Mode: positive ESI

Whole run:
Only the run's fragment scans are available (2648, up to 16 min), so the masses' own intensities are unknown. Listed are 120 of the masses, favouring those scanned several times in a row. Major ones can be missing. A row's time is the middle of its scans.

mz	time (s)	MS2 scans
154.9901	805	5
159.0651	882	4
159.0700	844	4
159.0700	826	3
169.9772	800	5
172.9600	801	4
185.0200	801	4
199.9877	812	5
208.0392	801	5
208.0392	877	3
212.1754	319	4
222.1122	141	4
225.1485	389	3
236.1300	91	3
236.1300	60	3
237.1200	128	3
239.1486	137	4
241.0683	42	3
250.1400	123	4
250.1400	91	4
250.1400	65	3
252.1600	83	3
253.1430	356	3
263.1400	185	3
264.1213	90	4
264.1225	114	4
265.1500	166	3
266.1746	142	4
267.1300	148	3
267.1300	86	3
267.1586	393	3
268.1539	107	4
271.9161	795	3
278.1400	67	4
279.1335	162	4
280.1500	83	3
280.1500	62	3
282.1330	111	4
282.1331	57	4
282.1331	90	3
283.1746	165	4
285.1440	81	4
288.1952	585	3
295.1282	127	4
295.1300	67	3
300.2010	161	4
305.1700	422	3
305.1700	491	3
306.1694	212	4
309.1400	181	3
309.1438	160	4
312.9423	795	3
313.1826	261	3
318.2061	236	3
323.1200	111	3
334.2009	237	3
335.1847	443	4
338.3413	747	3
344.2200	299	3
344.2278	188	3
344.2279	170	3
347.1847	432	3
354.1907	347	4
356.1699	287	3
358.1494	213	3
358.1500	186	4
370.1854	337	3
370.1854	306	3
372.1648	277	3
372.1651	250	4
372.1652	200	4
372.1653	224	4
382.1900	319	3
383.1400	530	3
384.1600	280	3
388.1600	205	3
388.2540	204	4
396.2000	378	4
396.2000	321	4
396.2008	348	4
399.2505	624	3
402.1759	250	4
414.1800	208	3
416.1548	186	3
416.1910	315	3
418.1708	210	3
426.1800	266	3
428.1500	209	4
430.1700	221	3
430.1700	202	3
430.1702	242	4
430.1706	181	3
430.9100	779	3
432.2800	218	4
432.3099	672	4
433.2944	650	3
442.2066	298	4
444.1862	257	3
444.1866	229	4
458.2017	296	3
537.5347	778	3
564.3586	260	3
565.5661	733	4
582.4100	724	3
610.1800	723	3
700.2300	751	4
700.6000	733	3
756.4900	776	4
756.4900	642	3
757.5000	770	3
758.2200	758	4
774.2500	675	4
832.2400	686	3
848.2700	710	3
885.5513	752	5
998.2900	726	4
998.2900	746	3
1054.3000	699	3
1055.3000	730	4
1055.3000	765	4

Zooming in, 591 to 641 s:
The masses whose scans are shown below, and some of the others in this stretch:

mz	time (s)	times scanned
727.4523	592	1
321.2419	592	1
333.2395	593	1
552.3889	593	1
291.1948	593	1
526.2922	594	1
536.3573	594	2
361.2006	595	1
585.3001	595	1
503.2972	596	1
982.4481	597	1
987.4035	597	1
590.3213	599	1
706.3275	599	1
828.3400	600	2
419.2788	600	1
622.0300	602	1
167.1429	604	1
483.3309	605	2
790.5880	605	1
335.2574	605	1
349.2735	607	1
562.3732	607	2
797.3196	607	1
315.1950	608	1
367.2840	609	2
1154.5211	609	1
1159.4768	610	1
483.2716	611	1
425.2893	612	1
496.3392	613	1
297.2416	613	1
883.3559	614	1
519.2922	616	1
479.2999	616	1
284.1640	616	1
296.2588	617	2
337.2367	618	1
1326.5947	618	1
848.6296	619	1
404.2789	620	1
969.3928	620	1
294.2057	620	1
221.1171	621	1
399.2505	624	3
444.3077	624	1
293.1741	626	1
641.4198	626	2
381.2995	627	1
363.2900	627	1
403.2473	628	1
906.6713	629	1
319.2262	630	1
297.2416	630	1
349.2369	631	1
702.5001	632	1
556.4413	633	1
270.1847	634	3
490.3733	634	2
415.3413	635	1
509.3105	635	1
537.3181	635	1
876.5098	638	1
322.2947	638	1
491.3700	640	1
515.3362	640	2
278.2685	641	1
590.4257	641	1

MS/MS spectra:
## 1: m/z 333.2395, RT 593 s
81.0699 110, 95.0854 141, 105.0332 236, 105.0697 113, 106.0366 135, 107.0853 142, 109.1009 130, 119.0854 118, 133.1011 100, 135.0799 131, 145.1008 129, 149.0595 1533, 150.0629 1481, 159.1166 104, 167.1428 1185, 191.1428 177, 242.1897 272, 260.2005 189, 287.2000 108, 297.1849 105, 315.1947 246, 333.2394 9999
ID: Low-mass fragments fit 167.1428 C11H19O+, 119.0854 C9H11+, 109.1009 C8H13+, 107.0853 C8H11+, 105.0697 C8H9+, 95.0854 C7H11+, 81.0699 C6H9+.

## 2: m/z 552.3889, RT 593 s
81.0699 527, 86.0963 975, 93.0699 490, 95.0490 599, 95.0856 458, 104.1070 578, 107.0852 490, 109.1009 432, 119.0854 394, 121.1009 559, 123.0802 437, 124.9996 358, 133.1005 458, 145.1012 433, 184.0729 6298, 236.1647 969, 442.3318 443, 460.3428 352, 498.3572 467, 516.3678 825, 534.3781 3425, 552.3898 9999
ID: Neutral losses: H2O to 534.3781, 2 H2O to 516.3678. Low-mass fragments fit 123.0802 C8H11O+, 119.0854 C9H11+, 109.1009 C8H13+, 107.0852 C8H11+, 104.1070 C5H14NO+, 95.0856 C7H11+, 95.0490 C6H7O+, 93.0699 C7H9+, 86.0963 C5H12N+, 81.0699 C6H9+.

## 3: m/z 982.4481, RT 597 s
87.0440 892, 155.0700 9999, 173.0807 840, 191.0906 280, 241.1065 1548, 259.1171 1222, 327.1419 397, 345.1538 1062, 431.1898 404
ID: Likely formula C44H68O23 ([M+NH4]+, ion C44H72NO23+). Estimated probability 0.87.
Peak formulas, by exact mass:
87.0440: C4H7O2+
155.0700: C8H11O3+
173.0807: C8H13O4+
241.1065: C12H17O5+
259.1171: C12H19O6+
345.1538: C16H25O8+
431.1898: C20H31O10+
Ranked candidates for C44H68O23 [M+NH4]+:
CC(O)CC(=O)OC(C)CC(=O)OC(C)CC(=O)OC(C)CC(=O)OC(C)CC(=O)OC(C)CC(=O)OC(C)CC(=O)OC(C)CC(=O)OC(C)CC(=O)OC(C)CC(=O)OC(C)CC(=O)O (in silico), p=0.20
something else, p=0.80

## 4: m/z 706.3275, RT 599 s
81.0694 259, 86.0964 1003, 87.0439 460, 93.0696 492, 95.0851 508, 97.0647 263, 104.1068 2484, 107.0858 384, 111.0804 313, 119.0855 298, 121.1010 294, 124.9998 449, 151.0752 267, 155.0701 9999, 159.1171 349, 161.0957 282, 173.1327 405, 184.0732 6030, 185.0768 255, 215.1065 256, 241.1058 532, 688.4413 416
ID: Low-mass fragments fit 155.0701 C8H11O3+, 104.1068 C5H14NO+, 95.0851 C7H11+, 86.0964 C5H12N+.

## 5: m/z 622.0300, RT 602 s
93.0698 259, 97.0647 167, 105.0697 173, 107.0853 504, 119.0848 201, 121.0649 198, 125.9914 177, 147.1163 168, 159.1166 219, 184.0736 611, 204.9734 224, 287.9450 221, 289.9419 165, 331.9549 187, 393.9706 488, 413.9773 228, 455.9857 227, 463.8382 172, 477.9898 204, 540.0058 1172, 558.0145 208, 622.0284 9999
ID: Neutral losses: CH2O2 + H2O to 558.0145. Low-mass fragments fit 159.1166 C12H15+, 147.1163 C11H15+, 121.0649 C8H9O+, 119.0848 C9H11+, 107.0853 C8H11+, 105.0697 C8H9+, 97.0647 C6H9O+, 93.0698 C7H9+.

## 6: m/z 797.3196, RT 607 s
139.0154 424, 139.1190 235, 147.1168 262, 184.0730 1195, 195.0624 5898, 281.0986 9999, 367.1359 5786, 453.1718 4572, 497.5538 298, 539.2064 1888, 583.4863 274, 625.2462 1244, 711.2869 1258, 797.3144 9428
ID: Likely formula C36H54O18 ([M+Na]+, ion C36H54NaO18+). Estimated probability 0.89. Likely class: Carboxylic acids and derivatives.
Peak formulas, by exact mass:
195.0624: C8H12NaO4+
281.0986: C12H18NaO6+
367.1359: C16H24NaO8+
453.1718: C20H30NaO10+
797.3144: C36H54NaO18+ (precursor)
Ranked candidates for C36H54O18 [M+Na]+:
CC1CC(=O)OC(C)CC(=O)OC(C)CC(=O)OC(C)CC(=O)OC(C)CC(=O)OC(C)CC(=O)OC(C)CC(=O)OC(C)CC(=O)OC(C)CC(=O)O1 (in silico), p=0.18
something else, p=0.82

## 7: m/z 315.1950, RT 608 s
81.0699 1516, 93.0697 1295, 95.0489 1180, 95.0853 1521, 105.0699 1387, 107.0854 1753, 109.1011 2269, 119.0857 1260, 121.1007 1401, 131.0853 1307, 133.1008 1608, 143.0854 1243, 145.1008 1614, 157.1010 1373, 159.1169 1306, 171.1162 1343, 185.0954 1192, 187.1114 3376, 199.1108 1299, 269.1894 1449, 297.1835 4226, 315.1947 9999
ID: The ion is C20H27O3+. Estimated probability 1.00. Likely class: Prenol lipids.
Peak formulas, by exact mass:
81.0699: C6H9+
93.0697: C7H9+
95.0489: C6H7O+
95.0853: C7H11+
105.0699: C8H9+
107.0854: C8H11+
109.1011: C8H13+
119.0857: C9H11+ (loss of C11H16O3)
131.0853: C10H11+ (loss of C10H16O3)
143.0854: C11H11+ (loss of C9H16O3)
157.1010: C12H13+ (loss of C8H14O3)
159.1169: C12H15+ (loss of C8H12O3)
171.1162: C13H15+ (loss of C7H12O3)
185.0954: C13H13O+ (loss of C7H14O2)
187.1114: C13H15O+ (loss of C7H12O2)
199.1108: C14H15O+ (loss of C6H12O2)
269.1894: C19H25O+ (loss of CH2O2)
297.1835: C20H25O2+ (loss of H2O)
315.1947: C20H27O3+ (precursor)

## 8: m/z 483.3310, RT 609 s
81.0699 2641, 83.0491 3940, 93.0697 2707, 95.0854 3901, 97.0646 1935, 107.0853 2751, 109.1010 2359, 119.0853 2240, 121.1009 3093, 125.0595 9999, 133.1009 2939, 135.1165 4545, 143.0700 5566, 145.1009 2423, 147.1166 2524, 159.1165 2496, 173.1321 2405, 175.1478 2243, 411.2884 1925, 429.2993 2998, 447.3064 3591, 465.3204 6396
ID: The ion is C27H47O7+. Estimated probability 0.99.
Peak formulas, by exact mass:
81.0699: C6H9+
83.0491: C5H7O+
93.0697: C7H9+
95.0854: C7H11+
97.0646: C6H9O+
107.0853: C8H11+
109.1010: C8H13+
119.0853: C9H11+
125.0595: C7H9O2+
135.1165: C10H15+
143.0700: C7H11O3+
147.1166: C11H15+
159.1165: C12H15+
173.1321: C13H17+
175.1478: C13H19+
411.2884: C27H39O3+
429.2993: C27H41O4+ (loss of 3 H2O)
465.3204: C27H45O6+ (loss of H2O)

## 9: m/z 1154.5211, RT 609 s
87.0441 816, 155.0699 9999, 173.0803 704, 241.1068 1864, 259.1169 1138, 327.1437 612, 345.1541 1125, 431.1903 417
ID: Likely formula C52H80O27 ([M+NH4]+, ion C52H84NO27+). Estimated probability 0.88.
Peak formulas, by exact mass:
87.0441: C4H7O2+
155.0699: C8H11O3+
173.0803: C8H13O4+
241.1068: C12H17O5+
259.1169: C12H19O6+
327.1437: C16H23O7+
345.1541: C16H25O8+
431.1903: C20H31O10+
Ranked candidates for C52H80O27 [M+NH4]+:
CC(O)CC(=O)OC(C)CC(=O)OC(C)CC(=O)OC(C)CC(=O)OC(C)CC(=O)OC(C)CC(=O)OC(C)CC(=O)OC(C)CC(=O)OC(C)CC(=O)OC(C)CC(=O)OC(C)CC(=O)OC(C)CC(=O)OC(C)CC(=O)O (in silico), p=0.19
something else, p=0.81

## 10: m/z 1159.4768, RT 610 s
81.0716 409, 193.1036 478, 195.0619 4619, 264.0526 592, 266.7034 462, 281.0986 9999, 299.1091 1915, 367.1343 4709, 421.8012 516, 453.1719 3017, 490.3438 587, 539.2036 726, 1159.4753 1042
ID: Elutes with scan 9, and together they fit one molecule, C52H80O27, as [M+NH4]+ there and [M+Na]+ here. That would make the ion C52H80NaO27+.
Peak formulas, by exact mass:
195.0619: C8H12NaO4+
281.0986: C12H18NaO6+
299.1091: C12H20NaO7+
453.1719: C20H30NaO10+
1159.4753: C52H80NaO27+ (precursor)

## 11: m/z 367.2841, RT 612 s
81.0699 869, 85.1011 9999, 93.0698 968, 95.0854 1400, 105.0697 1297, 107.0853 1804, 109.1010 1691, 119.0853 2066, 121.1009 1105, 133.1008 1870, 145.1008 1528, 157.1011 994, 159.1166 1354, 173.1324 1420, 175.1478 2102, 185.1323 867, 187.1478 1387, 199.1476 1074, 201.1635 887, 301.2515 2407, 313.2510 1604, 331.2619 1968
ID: The ion is C22H39O4+. Estimated probability 1.00.
Peak formulas, by exact mass:
81.0699: C6H9+
85.1011: C6H13+
93.0698: C7H9+
95.0854: C7H11+
105.0697: C8H9+
107.0853: C8H11+
109.1010: C8H13+
119.0853: C9H11+
157.1011: C12H13+
159.1166: C12H15+
173.1324: C13H17+
175.1478: C13H19+ (loss of C9H20O4)
185.1323: C14H17+
187.1478: C14H19+
199.1476: C15H19+
201.1635: C15H21+
301.2515: C21H33O+
313.2510: C22H33O+ (loss of 3 H2O)
331.2619: C22H35O2+ (loss of 2 H2O)

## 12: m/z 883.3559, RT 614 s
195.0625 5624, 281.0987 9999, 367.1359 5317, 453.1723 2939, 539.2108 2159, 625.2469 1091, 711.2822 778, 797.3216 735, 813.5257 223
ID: Likely formula C40H60O20 ([M+Na]+, ion C40H60NaO20+). Estimated probability 0.87. Likely class: Carboxylic acids and derivatives.
Peak formulas, by exact mass:
195.0625: C8H12NaO4+
281.0987: C12H18NaO6+
367.1359: C16H24NaO8+
453.1723: C20H30NaO10+
539.2108: C26H35O12+
797.3216: C38H53O18+
Ranked candidates for C40H60O20 [M+Na]+:
CC1CC(=O)OC(C)CC(=O)OC(C)CC(=O)OC(C)CC(=O)OC(C)CC(=O)OC(C)CC(=O)OC(C)CC(=O)OC(C)CC(=O)OC(C)CC(=O)OC(C)CC(=O)O1 (in silico), p=0.17
something else, p=0.83

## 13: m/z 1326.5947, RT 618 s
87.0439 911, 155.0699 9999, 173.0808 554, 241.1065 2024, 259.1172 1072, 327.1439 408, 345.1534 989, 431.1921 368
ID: Low-mass fragments fit 173.0808 C8H13O4+, 155.0699 C8H11O3+, 87.0439 C4H7O2+.

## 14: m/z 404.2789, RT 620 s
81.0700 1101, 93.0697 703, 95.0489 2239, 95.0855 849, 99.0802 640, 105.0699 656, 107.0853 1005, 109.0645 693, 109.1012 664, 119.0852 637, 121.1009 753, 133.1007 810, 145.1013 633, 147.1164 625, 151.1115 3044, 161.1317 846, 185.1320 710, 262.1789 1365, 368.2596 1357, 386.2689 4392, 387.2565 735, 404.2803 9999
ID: The ion is C24H38NO4+. Estimated probability 0.99.
Peak formulas, by exact mass:
81.0700: C6H9+
93.0697: C7H9+
95.0489: C6H7O+
95.0855: C7H11+
99.0802: C6H11O+
105.0699: C8H9+
107.0853: C8H11+
109.0645: C7H9O+
109.1012: C8H13+
119.0852: C9H11+
147.1164: C11H15+
151.1115: C10H15O+
161.1317: C12H17+
185.1320: C14H17+
262.1789: C16H24NO2+ (loss of C8H14O2)
386.2689: C24H36NO3+ (loss of H2O)
404.2803: C24H38NO4+ (precursor)

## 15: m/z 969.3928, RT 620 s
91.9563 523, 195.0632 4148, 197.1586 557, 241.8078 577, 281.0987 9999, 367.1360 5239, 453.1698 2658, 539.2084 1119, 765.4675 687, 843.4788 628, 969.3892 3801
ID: Likely formula C44H66O22 ([M+Na]+, ion C44H66NaO22+). Estimated probability 0.88.
Peak formulas, by exact mass:
195.0632: C8H12NaO4+
281.0987: C12H18NaO6+
367.1360: C16H24NaO8+
453.1698: C29H25O5+
539.2084: C24H36NaO12+
969.3892: C44H66NaO22+ (precursor)
Ranked candidates for C44H66O22 [M+Na]+:
CC1CC(=O)OC(C)CC(=O)OC(C)CC(=O)OC(C)CC(=O)OC(C)CC(=O)OC(C)CC(=O)OC(C)CC(=O)OC(C)CC(=O)OC(C)CC(=O)OC(C)CC(=O)OC(C)CC(=O)O1 (in silico), p=0.20
something else, p=0.80

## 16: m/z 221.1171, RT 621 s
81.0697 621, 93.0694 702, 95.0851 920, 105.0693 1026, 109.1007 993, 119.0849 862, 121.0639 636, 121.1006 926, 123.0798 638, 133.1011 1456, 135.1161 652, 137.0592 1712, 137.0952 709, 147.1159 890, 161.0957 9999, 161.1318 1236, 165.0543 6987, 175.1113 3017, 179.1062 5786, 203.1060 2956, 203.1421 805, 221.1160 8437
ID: The ion is C13H17O3+. Estimated probability 1.00.
Peak formulas, by exact mass:
81.0697: C6H9+ (loss of C7H8O3)
93.0694: C7H9+ (loss of C6H8O3)
95.0851: C7H11+ (loss of C6H6O3)
105.0693: C8H9+ (loss of C5H8O3)
109.1007: C8H13+ (loss of C5H4O3)
119.0849: C9H11+ (loss of C4H6O3)
121.0639: C8H9O+ (loss of C5H8O2)
123.0798: C8H11O+ (loss of C5H6O2)
135.1161: C10H15+ (loss of C3H2O3)
137.0592: C8H9O2+ (loss of C5H8O)
137.0952: C9H13O+ (loss of C4H4O2)
147.1159: C11H15+ (loss of C2H2O3)
161.0957: C11H13O+ (loss of C2H4O2)
165.0543: C9H9O3+ (loss of C4H8)
175.1113: C12H15O+ (loss of CH2O2)
179.1062: C11H15O2+ (loss of C2H2O)
203.1060: C13H15O2+ (loss of H2O)
221.1160: C13H17O3+ (precursor)

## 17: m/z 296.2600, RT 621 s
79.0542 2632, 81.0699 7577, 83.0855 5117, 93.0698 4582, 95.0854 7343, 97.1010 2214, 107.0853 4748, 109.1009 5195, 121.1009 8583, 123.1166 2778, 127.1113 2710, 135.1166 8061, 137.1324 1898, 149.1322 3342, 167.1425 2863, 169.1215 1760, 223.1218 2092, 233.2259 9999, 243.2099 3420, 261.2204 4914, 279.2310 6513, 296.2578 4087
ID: Low-mass fragments fit 149.1322 C11H17+, 137.1324 C10H17+, 135.1166 C10H15+, 123.1166 C9H15+, 109.1009 C8H13+, 107.0853 C8H11+, 97.1010 C7H13+, 95.0854 C7H11+, 93.0698 C7H9+, 83.0855 C6H11+, 81.0699 C6H9+, 79.0542 C6H7+.

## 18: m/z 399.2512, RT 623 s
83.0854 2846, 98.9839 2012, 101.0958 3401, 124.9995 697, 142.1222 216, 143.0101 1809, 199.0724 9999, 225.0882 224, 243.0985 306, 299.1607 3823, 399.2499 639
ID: [M+H]+, C18H39O7P, CCCCOCCOP(=O)(OCCOCCCC)OCCOCCCC, Tri(butoxyethyl)phosphate [level 2]. (Organic acids and derivatives > Organic phosphoric acids and derivatives).
Peak formulas, by exact mass:
83.0854: C6H11+
98.9839: H4O4P+
101.0958: C6H13O+
124.9995: C2H6O4P+
143.0101: C2H8O5P+
199.0724: C6H16O5P+
225.0882: C8H18O5P+ (loss of C10H22O2)
243.0985: C8H20O6P+ (loss of C10H20O)
299.1607: C12H28O6P+ (loss of C6H12O)
399.2499: C18H40O7P+ (precursor)

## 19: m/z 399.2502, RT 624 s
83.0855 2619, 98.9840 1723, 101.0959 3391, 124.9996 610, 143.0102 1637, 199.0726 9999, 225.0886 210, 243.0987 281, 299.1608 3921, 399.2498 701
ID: Putatively Tri(butoxyethyl)phosphate (C18H39O7P, [M+H]+): CCCCOCCOP(=O)(OCCOCCCC)OCCOCCCC. Compound class: Organic acids and derivatives > Organic phosphoric acids and derivatives.
Peak formulas, by exact mass:
83.0855: C6H11+
98.9840: H4O4P+
101.0959: C6H13O+
124.9996: C2H6O4P+
143.0102: C2H8O5P+
199.0726: C6H16O5P+
225.0886: C8H18O5P+ (loss of C10H22O2)
243.0987: C8H20O6P+ (loss of C10H20O)
299.1608: C12H28O6P+ (loss of C6H12O)
399.2498: C18H40O7P+ (precursor)

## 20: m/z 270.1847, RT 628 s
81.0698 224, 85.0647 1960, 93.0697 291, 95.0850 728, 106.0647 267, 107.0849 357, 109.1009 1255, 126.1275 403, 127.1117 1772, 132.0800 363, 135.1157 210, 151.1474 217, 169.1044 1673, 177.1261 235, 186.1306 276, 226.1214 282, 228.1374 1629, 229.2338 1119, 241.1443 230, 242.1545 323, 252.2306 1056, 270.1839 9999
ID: Ion formula probably C18H24NO+. Estimated probability 0.84.
Peak formulas, by exact mass:
81.0698: C6H9+ (loss of C12H15NO)
85.0647: C5H9O+ (loss of C13H15N)
93.0697: C7H9+ (loss of C11H15NO)
95.0850: C7H11+ (loss of C11H13NO)
106.0647: C7H8N+ (loss of C11H16O)
107.0849: C8H11+ (loss of C10H13NO)
109.1009: C8H13+ (loss of C10H11NO)
126.1275: C8H16N+ (loss of C10H8O)
127.1117: C8H15O+ (loss of C10H9N)
132.0800: C9H10N+ (loss of C9H14O)
135.1157: C10H15+ (loss of C8H9NO)
151.1474: C11H19+ (loss of C7H5NO)
177.1261: C12H17O+ (loss of C6H7N)
226.1214: C15H16NO+ (loss of C3H8)
228.1374: C15H18NO+ (loss of C3H6)
270.1839: C18H24NO+ (precursor)

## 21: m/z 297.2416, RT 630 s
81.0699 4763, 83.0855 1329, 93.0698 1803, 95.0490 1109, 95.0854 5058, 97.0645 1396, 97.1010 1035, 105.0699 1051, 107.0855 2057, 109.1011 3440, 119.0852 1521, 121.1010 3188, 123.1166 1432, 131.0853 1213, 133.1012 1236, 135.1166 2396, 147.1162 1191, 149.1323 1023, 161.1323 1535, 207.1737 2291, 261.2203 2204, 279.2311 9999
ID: The ion is C18H33O3+. Estimated probability 1.00.
Peak formulas, by exact mass:
81.0699: C6H9+
83.0855: C6H11+
93.0698: C7H9+
95.0490: C6H7O+
95.0854: C7H11+
97.0645: C6H9O+
97.1010: C7H13+
105.0699: C8H9+
107.0855: C8H11+ (loss of C10H22O3)
109.1011: C8H13+ (loss of C10H20O3)
119.0852: C9H11+
123.1166: C9H15+ (loss of C9H18O3)
131.0853: C10H11+
135.1166: C10H15+ (loss of C8H18O3)
147.1162: C11H15+
149.1323: C11H17+ (loss of C7H16O3)
161.1323: C12H17+
207.1737: C14H23O+ (loss of C4H10O2)
261.2203: C18H29O+ (loss of 2 H2O)
279.2311: C18H31O2+ (loss of H2O)

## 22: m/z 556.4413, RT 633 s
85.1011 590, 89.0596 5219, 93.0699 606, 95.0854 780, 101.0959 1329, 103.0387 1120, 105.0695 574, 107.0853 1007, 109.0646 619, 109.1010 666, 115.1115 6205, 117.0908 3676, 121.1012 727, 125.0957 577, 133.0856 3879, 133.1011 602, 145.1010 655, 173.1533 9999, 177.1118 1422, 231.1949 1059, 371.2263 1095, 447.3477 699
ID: Likely formula C28H58O9 ([M+NH4]+, ion C28H62NO9+). Estimated probability 0.99. Likely class: Organooxygen compounds.
Peak formulas, by exact mass:
85.1011: C6H13+
89.0596: C4H9O2+
93.0699: C7H9+
95.0854: C7H11+
101.0959: C6H13O+
103.0387: C4H7O3+
105.0695: C8H9+
107.0853: C8H11+
109.0646: C7H9O+
109.1010: C8H13+
115.1115: C7H15O+
117.0908: C6H13O2+
125.0957: C8H13O+
173.1533: C10H21O2+
177.1118: C8H17O4+
231.1949: C13H27O3+
371.2263: C16H35O9+ (loss of C12H27N)

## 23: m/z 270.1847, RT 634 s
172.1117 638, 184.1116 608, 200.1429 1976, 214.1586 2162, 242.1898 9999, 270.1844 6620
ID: Likely formula C18H23NO ([M+H]+, ion C18H24NO+). Estimated probability 0.81.
Peak formulas, by exact mass:
172.1117: C12H14N+ (loss of C6H10O)
184.1116: C13H14N+ (loss of C5H10O)
200.1429: C14H18N+ (loss of C4H6O)
214.1586: C15H20N+ (loss of C3H4O)
242.1898: C17H24N+ (loss of CO)
270.1844: C18H24NO+ (precursor)

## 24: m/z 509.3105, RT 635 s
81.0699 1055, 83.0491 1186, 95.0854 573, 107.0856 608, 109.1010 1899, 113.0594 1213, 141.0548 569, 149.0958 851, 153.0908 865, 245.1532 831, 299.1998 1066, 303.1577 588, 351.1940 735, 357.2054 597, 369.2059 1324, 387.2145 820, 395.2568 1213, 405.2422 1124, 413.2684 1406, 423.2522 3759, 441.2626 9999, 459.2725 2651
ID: Likely formula C28H44O8 ([M+H]+, ion C28H45O8+). Estimated probability 0.95.
Peak formulas, by exact mass:
81.0699: C6H9+
83.0491: C5H7O+
95.0854: C7H11+
107.0856: C8H11+
109.1010: C8H13+
113.0594: C6H9O2+
141.0548: C7H9O3+
149.0958: C10H13O+
153.0908: C9H13O2+
245.1532: C16H21O2+
299.1998: C20H27O2+
303.1577: C18H23O4+
395.2568: C26H35O3+
405.2422: C27H33O3+
413.2684: C26H37O4+
423.2522: C27H35O4+
441.2626: C27H37O5+
459.2725: C27H39O6+

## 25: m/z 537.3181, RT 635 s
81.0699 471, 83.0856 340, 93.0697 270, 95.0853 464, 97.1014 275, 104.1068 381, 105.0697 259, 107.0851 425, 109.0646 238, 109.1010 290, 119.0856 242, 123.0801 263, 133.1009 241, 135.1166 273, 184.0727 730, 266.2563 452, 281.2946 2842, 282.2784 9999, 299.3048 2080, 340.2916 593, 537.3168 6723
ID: The ion is C31H46NaO6+. This ion alone may not settle the call. Some main peaks are unassigned, so the spectrum may be mixed.

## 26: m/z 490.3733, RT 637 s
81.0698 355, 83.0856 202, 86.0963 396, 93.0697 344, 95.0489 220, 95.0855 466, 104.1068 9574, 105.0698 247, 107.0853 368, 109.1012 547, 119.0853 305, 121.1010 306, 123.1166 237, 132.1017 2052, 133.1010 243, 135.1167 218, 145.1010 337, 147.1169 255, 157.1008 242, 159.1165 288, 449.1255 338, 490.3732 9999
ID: Likely LDGCC 16:0, CCCCCCCCCCCCCCCC(=O)OCC(O)COC(OCC[N+](C)(C)C)C(=O)[O-] or a close isomer (C26H51NO7, [M+H]+). Estimated probability 0.80.
Peak formulas, by exact mass:
86.0963: C5H12N+
95.0855: C7H11+
104.1068: C5H14NO+
109.1012: C8H13+
132.1017: C6H14NO2+
490.3732: C26H52NO7+ (precursor)

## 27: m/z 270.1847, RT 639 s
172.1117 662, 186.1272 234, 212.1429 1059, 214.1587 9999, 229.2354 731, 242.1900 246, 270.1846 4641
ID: Likely formula C18H23NO ([M+H]+, ion C18H24NO+). Estimated probability 0.88. Likely class: Indoles and derivatives.
Peak formulas, by exact mass:
172.1117: C12H14N+ (loss of C6H10O)
212.1429: C15H18N+ (loss of C3H6O)
214.1587: C15H20N+ (loss of C3H4O)
270.1846: C18H24NO+ (precursor)

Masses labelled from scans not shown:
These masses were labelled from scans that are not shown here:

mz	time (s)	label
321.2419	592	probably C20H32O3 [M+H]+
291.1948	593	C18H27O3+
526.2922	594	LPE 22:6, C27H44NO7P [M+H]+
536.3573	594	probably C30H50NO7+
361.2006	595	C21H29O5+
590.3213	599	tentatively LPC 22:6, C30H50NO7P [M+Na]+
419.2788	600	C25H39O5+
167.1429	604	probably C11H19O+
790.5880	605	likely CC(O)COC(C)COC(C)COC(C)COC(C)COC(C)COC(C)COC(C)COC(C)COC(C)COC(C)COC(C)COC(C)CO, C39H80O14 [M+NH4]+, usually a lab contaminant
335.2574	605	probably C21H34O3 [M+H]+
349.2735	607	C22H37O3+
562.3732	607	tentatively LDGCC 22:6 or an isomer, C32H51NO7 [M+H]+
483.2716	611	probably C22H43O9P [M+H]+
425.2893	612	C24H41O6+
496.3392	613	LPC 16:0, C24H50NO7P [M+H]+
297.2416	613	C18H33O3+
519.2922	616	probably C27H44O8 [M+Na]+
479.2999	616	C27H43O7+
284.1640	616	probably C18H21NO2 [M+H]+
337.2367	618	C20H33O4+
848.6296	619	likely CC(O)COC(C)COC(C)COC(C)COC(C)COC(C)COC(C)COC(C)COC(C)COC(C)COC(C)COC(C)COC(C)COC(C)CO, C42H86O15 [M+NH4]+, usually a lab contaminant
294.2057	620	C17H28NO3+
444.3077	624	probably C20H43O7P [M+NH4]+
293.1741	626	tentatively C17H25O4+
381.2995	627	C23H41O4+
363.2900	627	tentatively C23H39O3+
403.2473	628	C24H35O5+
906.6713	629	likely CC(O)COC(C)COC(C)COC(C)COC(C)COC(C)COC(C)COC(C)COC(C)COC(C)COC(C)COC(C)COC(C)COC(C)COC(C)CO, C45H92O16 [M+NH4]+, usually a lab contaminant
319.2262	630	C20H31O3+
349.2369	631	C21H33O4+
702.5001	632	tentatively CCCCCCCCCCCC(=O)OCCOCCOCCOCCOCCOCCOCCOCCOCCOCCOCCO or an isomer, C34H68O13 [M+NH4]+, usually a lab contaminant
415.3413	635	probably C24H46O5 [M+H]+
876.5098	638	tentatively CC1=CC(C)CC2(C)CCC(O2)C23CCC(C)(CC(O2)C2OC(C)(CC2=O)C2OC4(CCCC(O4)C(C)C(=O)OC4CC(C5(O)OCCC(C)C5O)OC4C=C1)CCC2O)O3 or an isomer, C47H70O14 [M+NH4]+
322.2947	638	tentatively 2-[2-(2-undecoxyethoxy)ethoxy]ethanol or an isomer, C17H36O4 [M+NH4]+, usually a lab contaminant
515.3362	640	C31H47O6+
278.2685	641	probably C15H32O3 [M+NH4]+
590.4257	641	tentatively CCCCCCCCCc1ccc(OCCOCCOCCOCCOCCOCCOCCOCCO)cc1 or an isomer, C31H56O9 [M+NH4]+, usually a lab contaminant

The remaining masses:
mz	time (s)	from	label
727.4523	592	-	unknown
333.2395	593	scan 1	unknown
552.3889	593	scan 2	unknown
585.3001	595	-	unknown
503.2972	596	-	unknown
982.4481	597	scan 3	probably C44H68O23 [M+NH4]+
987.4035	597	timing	probably [M+Na]+ of the molecule that gives 982.4481 (C44H68O23)
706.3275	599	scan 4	unknown
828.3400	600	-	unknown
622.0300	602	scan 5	unknown
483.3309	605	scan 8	C27H47O7+
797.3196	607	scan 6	probably C36H54O18 [M+Na]+
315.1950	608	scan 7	C20H27O3+
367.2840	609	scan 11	C22H39O4+
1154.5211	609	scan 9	probably C52H80O27 [M+NH4]+
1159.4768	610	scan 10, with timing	probably [M+Na]+ of the molecule that gives 1154.5211 (C52H80O27)
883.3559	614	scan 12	probably C40H60O20 [M+Na]+
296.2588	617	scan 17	unknown
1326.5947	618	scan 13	unknown
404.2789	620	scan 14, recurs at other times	C24H38NO4+ (perhaps background, or a peak's tail)
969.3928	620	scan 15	probably C44H66O22 [M+Na]+
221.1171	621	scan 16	C13H17O3+
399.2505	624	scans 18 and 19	putatively Tri(butoxyethyl)phosphate, C18H39O7P [M+H]+, usually a lab contaminant
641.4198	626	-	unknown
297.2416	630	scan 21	C18H33O3+
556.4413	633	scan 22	probably C28H58O9 [M+NH4]+, in a PEG-type series, so probably a contaminant
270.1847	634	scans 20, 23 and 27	probably C18H23NO [M+H]+
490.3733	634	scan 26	likely LDGCC 16:0 or an isomer, C26H51NO7 [M+H]+
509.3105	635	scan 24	probably C28H44O8 [M+H]+
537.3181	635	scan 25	probably C31H46NaO6+ (the spectrum may be mixed)
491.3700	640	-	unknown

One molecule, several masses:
- At 597 s, 2 masses probably come from one molecule, C44H68O23: 982.4481 [M+NH4]+ and 987.4035 [M+Na]+.
- At 609 s, 2 masses probably come from one molecule, C52H80O27: 1154.5211 [M+NH4]+ and 1159.4768 [M+Na]+.